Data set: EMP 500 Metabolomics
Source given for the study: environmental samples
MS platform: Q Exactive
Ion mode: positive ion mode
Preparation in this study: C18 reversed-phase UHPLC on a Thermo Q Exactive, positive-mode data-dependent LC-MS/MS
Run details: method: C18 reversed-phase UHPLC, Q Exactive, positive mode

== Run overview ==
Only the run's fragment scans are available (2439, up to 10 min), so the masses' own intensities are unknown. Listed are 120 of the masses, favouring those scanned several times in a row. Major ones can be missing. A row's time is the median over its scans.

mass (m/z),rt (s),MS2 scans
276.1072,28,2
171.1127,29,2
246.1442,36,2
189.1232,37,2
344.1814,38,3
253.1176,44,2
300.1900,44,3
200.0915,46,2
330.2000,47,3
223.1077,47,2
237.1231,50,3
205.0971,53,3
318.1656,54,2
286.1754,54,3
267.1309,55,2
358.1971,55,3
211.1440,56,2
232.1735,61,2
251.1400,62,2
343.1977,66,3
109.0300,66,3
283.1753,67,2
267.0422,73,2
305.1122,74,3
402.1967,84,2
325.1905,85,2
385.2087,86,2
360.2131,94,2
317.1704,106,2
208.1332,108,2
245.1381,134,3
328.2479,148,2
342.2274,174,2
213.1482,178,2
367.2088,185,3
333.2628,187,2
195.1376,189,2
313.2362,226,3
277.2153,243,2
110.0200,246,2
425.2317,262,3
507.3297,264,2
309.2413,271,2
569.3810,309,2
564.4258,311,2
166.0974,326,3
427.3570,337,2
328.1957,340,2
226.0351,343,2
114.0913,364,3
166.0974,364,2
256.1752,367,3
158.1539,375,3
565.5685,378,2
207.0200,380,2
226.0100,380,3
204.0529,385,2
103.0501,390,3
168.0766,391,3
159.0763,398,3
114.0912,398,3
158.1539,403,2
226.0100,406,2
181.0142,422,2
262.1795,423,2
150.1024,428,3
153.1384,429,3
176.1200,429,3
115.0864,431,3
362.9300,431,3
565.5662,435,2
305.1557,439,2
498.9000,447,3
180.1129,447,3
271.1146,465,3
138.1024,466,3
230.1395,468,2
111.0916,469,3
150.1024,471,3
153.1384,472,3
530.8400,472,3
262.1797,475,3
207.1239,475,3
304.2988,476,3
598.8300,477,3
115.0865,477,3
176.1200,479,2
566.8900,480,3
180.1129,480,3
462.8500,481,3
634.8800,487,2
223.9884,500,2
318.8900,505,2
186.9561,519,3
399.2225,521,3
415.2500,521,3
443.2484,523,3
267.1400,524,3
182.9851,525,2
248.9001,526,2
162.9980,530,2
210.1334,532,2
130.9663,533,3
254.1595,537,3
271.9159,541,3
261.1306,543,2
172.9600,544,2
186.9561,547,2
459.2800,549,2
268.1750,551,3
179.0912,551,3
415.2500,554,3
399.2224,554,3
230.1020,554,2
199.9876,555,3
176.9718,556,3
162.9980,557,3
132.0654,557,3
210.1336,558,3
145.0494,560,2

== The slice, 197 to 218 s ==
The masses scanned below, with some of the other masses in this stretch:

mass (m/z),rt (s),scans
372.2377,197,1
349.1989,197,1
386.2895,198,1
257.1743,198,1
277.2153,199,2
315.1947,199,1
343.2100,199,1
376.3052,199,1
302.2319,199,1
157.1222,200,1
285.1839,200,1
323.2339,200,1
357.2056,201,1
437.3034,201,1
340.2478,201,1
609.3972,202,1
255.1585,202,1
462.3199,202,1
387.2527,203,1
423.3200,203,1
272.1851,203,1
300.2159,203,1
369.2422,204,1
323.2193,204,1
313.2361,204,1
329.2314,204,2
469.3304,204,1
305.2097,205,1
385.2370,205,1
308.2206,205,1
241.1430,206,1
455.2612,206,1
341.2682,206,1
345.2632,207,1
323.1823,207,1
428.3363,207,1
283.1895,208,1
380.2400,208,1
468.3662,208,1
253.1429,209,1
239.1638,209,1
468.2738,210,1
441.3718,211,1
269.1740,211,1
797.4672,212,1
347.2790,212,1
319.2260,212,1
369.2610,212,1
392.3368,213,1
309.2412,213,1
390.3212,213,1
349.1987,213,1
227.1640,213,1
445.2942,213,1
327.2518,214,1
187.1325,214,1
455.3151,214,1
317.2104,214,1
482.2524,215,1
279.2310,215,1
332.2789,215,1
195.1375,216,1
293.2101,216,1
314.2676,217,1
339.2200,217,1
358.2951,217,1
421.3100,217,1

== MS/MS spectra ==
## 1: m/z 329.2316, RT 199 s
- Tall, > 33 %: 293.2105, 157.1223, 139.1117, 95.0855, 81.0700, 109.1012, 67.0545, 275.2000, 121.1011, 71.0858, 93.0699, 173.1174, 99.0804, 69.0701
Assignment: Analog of FA 18:3;O; mass difference +34.0055, +H2O2. Likely C18H32O5, observed as [M+H]+. The link is tentative.
Peak assignments: 157.1223: C9H17O2+; 121.1011: C9H13+; 109.1012: C8H13+; 99.0804: C6H11O+; 95.0855: C7H11+; 93.0699: C7H9+; 81.0700: C6H9+; 71.0858: C5H11+; 69.0701: C5H9+; 67.0545: C5H7+

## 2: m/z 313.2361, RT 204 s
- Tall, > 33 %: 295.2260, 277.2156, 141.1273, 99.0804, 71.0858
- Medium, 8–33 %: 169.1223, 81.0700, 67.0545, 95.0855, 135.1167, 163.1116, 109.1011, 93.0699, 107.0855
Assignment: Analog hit: FA 18:2;O | [M+H]+ | delta +15.9949 | +O. Likely C18H32O4, observed as [M+H]+. Most simply an extra oxygen (hydroxylated or oxidized form), position undetermined. The link is tentative.
Peak assignments: 295.2260: C18H31O3+; 277.2156: C18H29O2+; 169.1223: C10H17O2+; 163.1116: C11H15O+; 135.1167: C10H15+; 109.1011: C8H13+; 107.0855: C8H11+; 99.0804: C6H11O+; 95.0855: C7H11+; 93.0699: C7H9+; 81.0700: C6H9+; 71.0858: C5H11+; 67.0545: C5H7+

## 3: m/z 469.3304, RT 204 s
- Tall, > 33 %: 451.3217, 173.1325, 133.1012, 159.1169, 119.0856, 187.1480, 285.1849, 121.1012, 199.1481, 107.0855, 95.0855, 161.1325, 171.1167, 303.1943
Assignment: The ion is C30H45O4+. (p = 1.00).
Peak assignments: 451.3217: C30H43O3+; 303.1943: C19H27O3+; 285.1849: C19H25O2+; 199.1481: C15H19+; 187.1480: C14H19+; 173.1325: C13H17+; 171.1167: C13H15+; 161.1325: C12H17+; 159.1169: C12H15+; 133.1012: C10H13+; 121.1012: C9H13+; 119.0856: C9H11+; 107.0855: C8H11+; 95.0855: C7H11+

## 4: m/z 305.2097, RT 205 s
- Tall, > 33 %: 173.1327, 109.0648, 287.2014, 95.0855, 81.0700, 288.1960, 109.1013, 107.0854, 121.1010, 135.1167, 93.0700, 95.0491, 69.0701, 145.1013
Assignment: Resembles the [M+H-H2O]+ spectrum of Androsterone (CC12CCC3C(CCC4CC(O)CCC43C)C1CCC2=O, m/z 273.2213); the precursor differs by +O2. That gives C19H29O3+. The formula is firmer than the structure.
Peak assignments: 287.2014: C19H27O2+; 173.1327: C13H17+; 145.1013: C11H13+; 135.1167: C10H15+; 121.1010: C9H13+; 109.1013: C8H13+; 109.0648: C7H9O+; 107.0854: C8H11+; 95.0855: C7H11+; 93.0700: C7H9+; 81.0700: C6H9+; 69.0701: C5H9+

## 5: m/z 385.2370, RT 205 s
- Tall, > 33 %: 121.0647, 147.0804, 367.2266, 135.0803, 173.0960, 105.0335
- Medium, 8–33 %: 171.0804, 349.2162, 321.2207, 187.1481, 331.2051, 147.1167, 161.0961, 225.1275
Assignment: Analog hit: prednisolone | CC12C=CC(=O)C=C1CCC1C2C(O)CC2(C)C1CCC2(O)C(=O)CO | [M+H-H2O]+ | delta +42.0470 | +C3H6. Ion formula C24H33O4+. The formula is firmer than the structure.
Peak assignments: 367.2266: C24H31O3+; 349.2162: C24H29O2+; 331.2051: C24H27O+; 321.2207: C23H29O+; 225.1275: C16H17O+; 187.1481: C14H19+; 173.0960: C12H13O+; 171.0804: C12H11O+; 161.0961: C11H13O+; 147.1167: C11H15+; 147.0804: C10H11O+; 135.0803: C9H11O+; 121.0647: C8H9O+

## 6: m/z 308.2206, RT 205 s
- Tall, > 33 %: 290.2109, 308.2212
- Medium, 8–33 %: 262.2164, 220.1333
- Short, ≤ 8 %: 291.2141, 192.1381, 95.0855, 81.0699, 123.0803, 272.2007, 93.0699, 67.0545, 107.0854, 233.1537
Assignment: The ion is C18H30NO3+. (p = 0.99).
Peak assignments: 308.2212: C18H30NO3+ precursor; 290.2109: C18H28NO2+; 262.2164: C17H28NO+; 220.1333: C13H18NO2+; 192.1381: C12H18NO+; 95.0855: C7H11+; 81.0699: C6H9+

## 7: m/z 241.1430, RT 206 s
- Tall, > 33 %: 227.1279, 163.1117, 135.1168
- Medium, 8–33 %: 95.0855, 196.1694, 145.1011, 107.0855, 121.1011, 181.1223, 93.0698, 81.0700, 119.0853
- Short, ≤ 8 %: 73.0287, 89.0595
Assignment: C13H21O4+; most likely C13H20O4 as [M+H]+. No structure assigned. (p = 0.97).
Peak assignments: 227.1279: C12H19O4+; 181.1223: C11H17O2+; 163.1117: C11H15O+; 145.1011: C11H13+; 135.1168: C10H15+; 121.1011: C9H13+; 119.0853: C9H11+; 107.0855: C8H11+; 95.0855: C7H11+; 93.0698: C7H9+; 89.0595: C4H9O2+; 81.0700: C6H9+; 73.0287: C3H5O2+

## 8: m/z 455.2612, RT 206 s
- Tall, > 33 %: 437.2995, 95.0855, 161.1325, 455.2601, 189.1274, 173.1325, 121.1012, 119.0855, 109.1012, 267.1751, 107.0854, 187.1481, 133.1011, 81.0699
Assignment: Tentative composition C22H40NaO8+. Another ion of the same compound would help confirm this. (p = 0.70).
Peak assignments: 455.2601: C22H40NaO8+ precursor; 267.1751: C19H23O+; 189.1274: C13H17O+; 187.1481: C14H19+; 173.1325: C13H17+; 161.1325: C12H17+; 133.1011: C10H13+; 121.1012: C9H13+; 119.0855: C9H11+; 109.1012: C8H13+; 107.0854: C8H11+; 95.0855: C7H11+; 81.0699: C6H9+

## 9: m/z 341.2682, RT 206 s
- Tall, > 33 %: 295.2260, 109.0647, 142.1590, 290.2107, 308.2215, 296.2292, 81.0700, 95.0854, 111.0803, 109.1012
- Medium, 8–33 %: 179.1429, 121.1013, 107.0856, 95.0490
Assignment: Tentative composition C20H37O4+. (p = 0.83).
Peak assignments: 295.2260: C18H31O3+; 179.1429: C12H19O+; 121.1013: C9H13+; 111.0803: C7H11O+; 109.1012: C8H13+; 109.0647: C7H9O+; 107.0856: C8H11+; 95.0854: C7H11+; 95.0490: C6H7O+; 81.0700: C6H9+

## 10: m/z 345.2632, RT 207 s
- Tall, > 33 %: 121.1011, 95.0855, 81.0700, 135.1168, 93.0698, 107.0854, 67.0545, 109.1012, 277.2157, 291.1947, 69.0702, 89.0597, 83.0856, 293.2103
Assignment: C19H37O5+; most likely C19H36O5 as [M+H]+. No structure assigned. (p = 0.96).
Peak assignments: 293.2103: C18H29O3+; 277.2157: C18H29O2+; 135.1168: C10H15+; 121.1011: C9H13+; 109.1012: C8H13+; 107.0854: C8H11+; 95.0855: C7H11+; 93.0698: C7H9+; 83.0856: C6H11+; 81.0700: C6H9+; 69.0702: C5H9+; 67.0545: C5H7+

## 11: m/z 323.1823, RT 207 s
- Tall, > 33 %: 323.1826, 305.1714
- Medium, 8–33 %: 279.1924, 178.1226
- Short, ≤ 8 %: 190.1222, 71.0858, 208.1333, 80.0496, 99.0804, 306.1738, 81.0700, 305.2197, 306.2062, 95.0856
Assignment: Tentative composition C16H28NaO5+. (p = 0.64).
Peak assignments: 323.1826: C16H28NaO5+ precursor; 305.1714: C16H26NaO4+; 279.1924: C15H28NaO3+; 99.0804: C6H11O+; 95.0856: C7H11+; 81.0700: C6H9+; 71.0858: C5H11+

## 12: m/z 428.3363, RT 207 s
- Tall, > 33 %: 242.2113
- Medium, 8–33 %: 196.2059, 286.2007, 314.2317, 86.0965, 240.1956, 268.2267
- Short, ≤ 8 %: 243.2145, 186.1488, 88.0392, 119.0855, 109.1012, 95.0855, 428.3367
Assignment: Tentative composition C24H46NO5+. A better scan would help confirm this. (p = 0.64).
Peak assignments: 428.3367: C24H46NO5+ precursor; 314.2317: C17H32NO4+; 286.2007: C15H28NO4+; 268.2267: C16H30NO2+; 242.2113: C14H28NO2+; 240.1956: C14H26NO2+; 196.2059: C13H26N+

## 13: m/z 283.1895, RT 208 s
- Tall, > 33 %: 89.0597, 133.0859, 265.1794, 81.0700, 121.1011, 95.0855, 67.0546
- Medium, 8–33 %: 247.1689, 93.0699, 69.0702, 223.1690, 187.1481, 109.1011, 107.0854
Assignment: The ion is C16H27O4+. (p = 0.93).
Peak assignments: 265.1794: C16H25O3+; 247.1689: C16H23O2+; 223.1690: C14H23O2+; 187.1481: C14H19+; 121.1011: C9H13+; 109.1011: C8H13+; 107.0854: C8H11+; 95.0855: C7H11+; 93.0699: C7H9+; 81.0700: C6H9+; 69.0702: C5H9+; 67.0546: C5H7+

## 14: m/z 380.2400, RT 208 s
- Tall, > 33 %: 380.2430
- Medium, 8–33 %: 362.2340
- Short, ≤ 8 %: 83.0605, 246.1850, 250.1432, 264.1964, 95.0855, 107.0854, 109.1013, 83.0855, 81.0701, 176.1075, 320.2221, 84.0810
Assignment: Tentative composition C21H34NO5+. A better scan would help confirm this. (p = 0.63).
Peak assignments: 380.2430: C21H34NO5+ precursor; 362.2340: C21H32NO4+; 320.2221: C19H30NO3+; 264.1964: C16H26NO2+; 250.1432: C14H20NO3+; 246.1850: C16H24NO+; 176.1075: C11H14NO+; 109.1013: C8H13+; 107.0854: C8H11+; 95.0855: C7H11+; 83.0855: C6H11+; 81.0701: C6H9+

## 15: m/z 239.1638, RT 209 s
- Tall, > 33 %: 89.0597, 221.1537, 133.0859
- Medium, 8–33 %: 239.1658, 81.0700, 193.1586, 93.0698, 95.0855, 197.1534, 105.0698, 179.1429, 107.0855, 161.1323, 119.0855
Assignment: The ion is C14H23O3+. (p = 1.00).
Peak assignments: 239.1658: C14H23O3+ precursor; 221.1537: C14H21O2+; 197.1534: C12H21O2+; 193.1586: C13H21O+; 179.1429: C12H19O+; 161.1323: C12H17+; 119.0855: C9H11+; 107.0855: C8H11+; 105.0698: C8H9+; 95.0855: C7H11+; 93.0698: C7H9+; 81.0700: C6H9+

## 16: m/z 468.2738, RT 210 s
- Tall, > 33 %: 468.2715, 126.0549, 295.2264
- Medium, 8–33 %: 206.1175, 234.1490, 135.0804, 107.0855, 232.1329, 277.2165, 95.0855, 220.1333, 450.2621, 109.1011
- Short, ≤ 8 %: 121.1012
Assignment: Tentative composition C28H38NO5+. (p = 0.83).
Peak assignments: 468.2715: C28H38NO5+ precursor; 450.2621: C28H36NO4+; 295.2264: C18H31O3+; 277.2165: C18H29O2+; 234.1490: C14H20NO2+; 232.1329: C14H18NO2+; 220.1333: C13H18NO2+; 206.1175: C12H16NO2+; 135.0804: C9H11O+; 126.0549: C6H8NO2+; 121.1012: C9H13+; 109.1011: C8H13+; 107.0855: C8H11+; 95.0855: C7H11+

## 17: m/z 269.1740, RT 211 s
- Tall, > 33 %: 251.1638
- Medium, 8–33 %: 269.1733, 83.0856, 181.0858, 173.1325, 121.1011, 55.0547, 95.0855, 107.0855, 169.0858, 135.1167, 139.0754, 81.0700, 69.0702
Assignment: The ion is C15H25O4+. (p = 1.00).
Peak assignments: 269.1733: C15H25O4+ precursor; 251.1638: C15H23O3+; 181.0858: C10H13O3+; 173.1325: C13H17+; 169.0858: C9H13O3+; 139.0754: C8H11O2+; 135.1167: C10H15+; 121.1011: C9H13+; 107.0855: C8H11+; 95.0855: C7H11+; 83.0856: C6H11+; 81.0700: C6H9+; 69.0702: C5H9+; 55.0547: C4H7+

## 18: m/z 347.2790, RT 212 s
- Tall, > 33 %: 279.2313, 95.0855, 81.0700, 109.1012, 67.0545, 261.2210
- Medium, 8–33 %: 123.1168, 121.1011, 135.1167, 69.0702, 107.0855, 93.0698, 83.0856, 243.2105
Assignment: C19H39O5+; most likely C19H38O5 as [M+H]+. No structure assigned. (p = 0.99). Likely class: Fatty Acyls.
Peak assignments: 279.2313: C18H31O2+; 261.2210: C18H29O+; 243.2105: C18H27+; 135.1167: C10H15+; 123.1168: C9H15+; 121.1011: C9H13+; 109.1012: C8H13+; 107.0855: C8H11+; 95.0855: C7H11+; 93.0698: C7H9+; 83.0856: C6H11+; 81.0700: C6H9+; 69.0702: C5H9+; 67.0545: C5H7+
Possible structures for C19H38O5 [M+H]+ (probability): methyl 9,10,18-trihydroxyoctadecanoate, COC(=O)CCCCCCCC(O)C(O)CCCCCCCCO, p=4%; 9,18-dihydroxy-10-methoxyoctadecanoic acid, COC(CCCCCCCCO)C(O)CCCCCCCC(=O)O, p=4%; 10,18-dihydroxy-9-methoxyoctadecanoic acid, COC(CCCCCCCC(=O)O)C(O)CCCCCCCCO, p=4%; not listed, p=88%

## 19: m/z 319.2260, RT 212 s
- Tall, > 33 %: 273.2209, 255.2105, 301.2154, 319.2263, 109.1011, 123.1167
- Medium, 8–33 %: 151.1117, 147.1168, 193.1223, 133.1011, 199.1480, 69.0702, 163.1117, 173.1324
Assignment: The ion is C20H31O3+. (p = 1.00). Likely class: Prenol lipids.
Peak assignments: 319.2263: C20H31O3+ precursor; 301.2154: C20H29O2+; 273.2209: C19H29O+; 255.2105: C19H27+; 199.1480: C15H19+; 193.1223: C12H17O2+; 173.1324: C13H17+; 163.1117: C11H15O+; 151.1117: C10H15O+; 147.1168: C11H15+; 133.1011: C10H13+; 123.1167: C9H15+; 109.1011: C8H13+; 69.0702: C5H9+

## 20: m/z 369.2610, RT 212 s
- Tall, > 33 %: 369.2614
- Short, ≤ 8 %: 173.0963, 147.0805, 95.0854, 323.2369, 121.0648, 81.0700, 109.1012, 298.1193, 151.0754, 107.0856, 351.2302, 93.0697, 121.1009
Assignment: Elutes with scan 18, and the two masses fit one molecule, C19H38O5, as [M+H]+ there and [M+Na]+ here. Without that clue: The ion is C21H37O5+. Another ion of the same compound would help confirm this. (p = 0.90).
Peak assignments: 369.2614: C21H37O5+ precursor; 173.0963: C12H13O+; 151.0754: C9H11O2+; 147.0805: C10H11O+; 121.1009: C9H13+; 121.0648: C8H9O+; 109.1012: C8H13+; 107.0856: C8H11+; 95.0854: C7H11+; 93.0697: C7H9+; 81.0700: C6H9+

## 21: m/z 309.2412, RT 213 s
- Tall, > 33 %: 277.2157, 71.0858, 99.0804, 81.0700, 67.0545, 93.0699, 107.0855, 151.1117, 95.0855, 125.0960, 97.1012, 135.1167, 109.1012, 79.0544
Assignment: The ion is C19H33O3+. (p = 1.00).
Peak assignments: 277.2157: C18H29O2+; 151.1117: C10H15O+; 135.1167: C10H15+; 125.0960: C8H13O+; 109.1012: C8H13+; 107.0855: C8H11+; 99.0804: C6H11O+; 97.1012: C7H13+; 95.0855: C7H11+; 93.0699: C7H9+; 81.0700: C6H9+; 79.0544: C6H7+; 71.0858: C5H11+; 67.0545: C5H7+

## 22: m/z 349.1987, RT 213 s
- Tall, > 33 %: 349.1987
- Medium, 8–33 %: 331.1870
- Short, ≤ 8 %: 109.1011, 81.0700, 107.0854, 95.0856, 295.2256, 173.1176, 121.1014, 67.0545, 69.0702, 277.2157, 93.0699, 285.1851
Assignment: The ion is C20H29O5+. A better scan would help confirm this. (p = 0.94).
Peak assignments: 349.1987: C20H29O5+ precursor; 285.1851: C19H25O2+; 277.2157: C18H29O2+; 173.1176: C9H17O3+; 121.1014: C9H13+; 109.1011: C8H13+; 107.0854: C8H11+; 95.0856: C7H11+; 93.0699: C7H9+; 81.0700: C6H9+; 69.0702: C5H9+; 67.0545: C5H7+

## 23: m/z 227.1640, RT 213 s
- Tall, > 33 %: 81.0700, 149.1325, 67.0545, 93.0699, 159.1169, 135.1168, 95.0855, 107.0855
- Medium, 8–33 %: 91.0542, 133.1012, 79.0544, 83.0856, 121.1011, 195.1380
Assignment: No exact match. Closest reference: Dodecanedioic acid, O=C(O)CCCCCCCCCCC(=O)O ([M+H-H2O]+ 213.1485), shifted by +14.0157 (+CH2). Ion formula C13H23O3+. The formula is firmer than the structure.
Peak assignments: 159.1169: C12H15+; 149.1325: C11H17+; 135.1168: C10H15+; 133.1012: C10H13+; 121.1011: C9H13+; 107.0855: C8H11+; 95.0855: C7H11+; 93.0699: C7H9+; 91.0542: C7H7+; 83.0856: C6H11+; 81.0700: C6H9+; 79.0544: C6H7+; 67.0545: C5H7+

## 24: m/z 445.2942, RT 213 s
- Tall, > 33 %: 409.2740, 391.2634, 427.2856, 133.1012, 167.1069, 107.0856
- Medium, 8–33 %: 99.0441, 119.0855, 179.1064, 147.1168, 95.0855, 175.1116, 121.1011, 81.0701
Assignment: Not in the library, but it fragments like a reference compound (CC(CCC(=O)O)C1CCC2C3CC(=O)C4CC(=O)CCC4(C)C3CCC12C) offset by +56.0262 = +C3H4O. Likely C27H40O5, observed as [M+H]+. The link is tentative.
Peak assignments: 427.2856: C27H39O4+; 409.2740: C27H37O3+; 391.2634: C27H35O2+; 179.1064: C11H15O2+; 175.1116: C12H15O+; 147.1168: C11H15+; 133.1012: C10H13+; 121.1011: C9H13+; 119.0855: C9H11+; 107.0856: C8H11+; 95.0855: C7H11+

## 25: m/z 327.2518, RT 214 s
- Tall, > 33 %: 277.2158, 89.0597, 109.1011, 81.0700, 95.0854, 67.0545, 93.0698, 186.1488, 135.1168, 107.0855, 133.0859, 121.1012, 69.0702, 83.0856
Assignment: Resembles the [M+H-H2O]+ spectrum of FA 18:1;O methyl ester (m/z 295.2632); the precursor differs by +O2. Ion formula C19H35O4+. The link is tentative.
Peak assignments: 277.2158: C18H29O2+; 135.1168: C10H15+; 121.1012: C9H13+; 109.1011: C8H13+; 107.0855: C8H11+; 95.0854: C7H11+; 93.0698: C7H9+; 83.0856: C6H11+; 81.0700: C6H9+; 69.0702: C5H9+; 67.0545: C5H7+

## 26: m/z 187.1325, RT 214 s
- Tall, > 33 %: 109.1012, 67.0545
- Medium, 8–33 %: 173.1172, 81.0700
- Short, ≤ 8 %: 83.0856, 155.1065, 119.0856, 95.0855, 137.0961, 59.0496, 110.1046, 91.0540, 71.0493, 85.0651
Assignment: C10H19O3+; most likely C10H18O3 as [M+H]+. No structure assigned. (p = 0.99).
Peak assignments: 173.1172: C9H17O3+; 155.1065: C9H15O2+; 137.0961: C9H13O+; 119.0856: C9H11+; 109.1012: C8H13+; 95.0855: C7H11+; 91.0540: C7H7+; 83.0856: C6H11+; 81.0700: C6H9+; 67.0545: C5H7+; 59.0496: C3H7O+
Possible structures for C10H18O3 [M+H]+ (probability): Methyl 9-oxononanoate, COC(=O)CCCCCCCC=O, p=33%; not listed, p=67%

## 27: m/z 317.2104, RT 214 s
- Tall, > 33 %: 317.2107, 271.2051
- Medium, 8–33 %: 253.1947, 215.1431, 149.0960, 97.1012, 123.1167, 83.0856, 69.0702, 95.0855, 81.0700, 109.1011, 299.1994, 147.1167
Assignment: The ion is C20H29O3+. (p = 1.00).
Peak assignments: 317.2107: C20H29O3+ precursor; 299.1994: C20H27O2+; 271.2051: C19H27O+; 253.1947: C19H25+; 215.1431: C15H19O+; 149.0960: C10H13O+; 147.1167: C11H15+; 123.1167: C9H15+; 109.1011: C8H13+; 97.1012: C7H13+; 95.0855: C7H11+; 83.0856: C6H11+; 81.0700: C6H9+; 69.0702: C5H9+

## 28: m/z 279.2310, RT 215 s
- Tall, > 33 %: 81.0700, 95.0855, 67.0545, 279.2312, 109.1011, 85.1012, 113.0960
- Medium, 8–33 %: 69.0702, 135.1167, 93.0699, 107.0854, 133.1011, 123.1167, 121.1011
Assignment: The ion is C18H31O2+. May be an in-source fragment. (p = 1.00).
Peak assignments: 279.2312: C18H31O2+ precursor; 135.1167: C10H15+; 133.1011: C10H13+; 123.1167: C9H15+; 121.1011: C9H13+; 113.0960: C7H13O+; 109.1011: C8H13+; 107.0854: C8H11+; 95.0855: C7H11+; 93.0699: C7H9+; 85.1012: C6H13+; 81.0700: C6H9+; 69.0702: C5H9+; 67.0545: C5H7+

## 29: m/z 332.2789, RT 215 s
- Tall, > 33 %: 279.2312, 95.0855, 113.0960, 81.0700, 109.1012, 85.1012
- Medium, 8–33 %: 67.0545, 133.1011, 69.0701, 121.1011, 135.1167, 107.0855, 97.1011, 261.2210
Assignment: C18H38NO4+; most likely C18H34O4 as [M+NH4]+. No structure assigned. (p = 0.95).
Peak assignments: 279.2312: C18H31O2+; 261.2210: C18H29O+; 135.1167: C10H15+; 133.1011: C10H13+; 121.1011: C9H13+; 113.0960: C7H13O+; 109.1012: C8H13+; 107.0855: C8H11+; 97.1011: C7H13+; 95.0855: C7H11+; 85.1012: C6H13+; 81.0700: C6H9+; 69.0701: C5H9+; 67.0545: C5H7+

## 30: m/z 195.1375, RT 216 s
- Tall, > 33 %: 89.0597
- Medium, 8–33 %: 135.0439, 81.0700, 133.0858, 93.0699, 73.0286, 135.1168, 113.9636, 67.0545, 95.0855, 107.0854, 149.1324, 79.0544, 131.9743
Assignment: The ion is C12H19O2+. (p = 1.00).
Peak assignments: 149.1324: C11H17+; 135.1168: C10H15+; 107.0854: C8H11+; 95.0855: C7H11+; 93.0699: C7H9+; 81.0700: C6H9+; 79.0544: C6H7+; 73.0286: C3H5O2+; 67.0545: C5H7+

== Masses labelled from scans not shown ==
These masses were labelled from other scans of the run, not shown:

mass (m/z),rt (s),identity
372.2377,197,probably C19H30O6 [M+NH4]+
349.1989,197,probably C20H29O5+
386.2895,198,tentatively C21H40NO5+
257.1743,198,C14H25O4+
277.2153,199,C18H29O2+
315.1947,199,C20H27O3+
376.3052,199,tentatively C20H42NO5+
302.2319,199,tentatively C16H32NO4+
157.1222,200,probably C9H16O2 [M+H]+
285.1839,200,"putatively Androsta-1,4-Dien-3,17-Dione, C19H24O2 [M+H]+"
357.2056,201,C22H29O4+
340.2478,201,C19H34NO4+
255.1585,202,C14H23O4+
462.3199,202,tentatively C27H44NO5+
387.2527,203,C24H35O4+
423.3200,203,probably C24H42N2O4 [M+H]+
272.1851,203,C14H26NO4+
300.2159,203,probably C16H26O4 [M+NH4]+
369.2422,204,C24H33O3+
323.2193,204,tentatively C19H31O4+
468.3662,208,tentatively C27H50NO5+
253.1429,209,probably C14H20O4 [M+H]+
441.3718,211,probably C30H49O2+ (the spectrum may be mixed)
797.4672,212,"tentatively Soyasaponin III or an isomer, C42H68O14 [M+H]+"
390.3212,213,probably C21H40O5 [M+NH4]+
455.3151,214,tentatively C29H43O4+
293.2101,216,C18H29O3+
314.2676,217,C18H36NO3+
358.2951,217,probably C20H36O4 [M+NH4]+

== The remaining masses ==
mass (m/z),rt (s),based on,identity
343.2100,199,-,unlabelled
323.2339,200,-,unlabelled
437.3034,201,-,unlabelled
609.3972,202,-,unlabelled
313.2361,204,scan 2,probably C18H32O4 [M+H]+
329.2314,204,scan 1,probably C18H32O5 [M+H]+
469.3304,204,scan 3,C30H45O4+
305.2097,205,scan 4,C19H29O3+
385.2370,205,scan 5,C24H33O4+
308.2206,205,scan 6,C18H30NO3+
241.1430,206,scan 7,probably C13H20O4 [M+H]+
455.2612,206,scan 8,tentatively C22H40NaO8+
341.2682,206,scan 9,tentatively C20H37O4+
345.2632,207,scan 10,probably C19H36O5 [M+H]+
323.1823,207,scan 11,tentatively C16H28NaO5+
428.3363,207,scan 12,tentatively C24H46NO5+
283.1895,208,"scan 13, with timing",probably [M+H]+ of the molecule that gives 300.2159 (C16H26O4)
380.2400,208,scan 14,tentatively C21H34NO5+
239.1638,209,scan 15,C14H23O3+
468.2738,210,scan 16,tentatively C28H38NO5+
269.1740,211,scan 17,C15H25O4+
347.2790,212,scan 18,probably C19H38O5 [M+H]+
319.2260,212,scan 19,C20H31O3+
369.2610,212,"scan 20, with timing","probably C21H37O5+, though it may just be [M+Na]+ of the molecule that gives 347.2790 (C19H38O5)"
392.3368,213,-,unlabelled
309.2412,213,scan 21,C19H33O3+
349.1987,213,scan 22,probably C20H29O5+
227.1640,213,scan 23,C13H23O3+
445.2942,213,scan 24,probably C27H40O5 [M+H]+
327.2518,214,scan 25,C19H35O4+
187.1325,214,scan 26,probably C10H18O3 [M+H]+
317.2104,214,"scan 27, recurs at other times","C20H29O3+ (perhaps background, or a peak's tail)"
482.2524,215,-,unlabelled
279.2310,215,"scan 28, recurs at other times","C18H31O2+ (perhaps background, or a peak's tail)"
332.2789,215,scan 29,probably C18H34O4 [M+NH4]+
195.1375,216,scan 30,C12H19O2+
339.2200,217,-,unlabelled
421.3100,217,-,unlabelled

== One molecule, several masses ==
- At 203 s, 2 masses probably come from one molecule, C16H26O4: 300.2159 [M+NH4]+ and 283.1895 [M+H]+.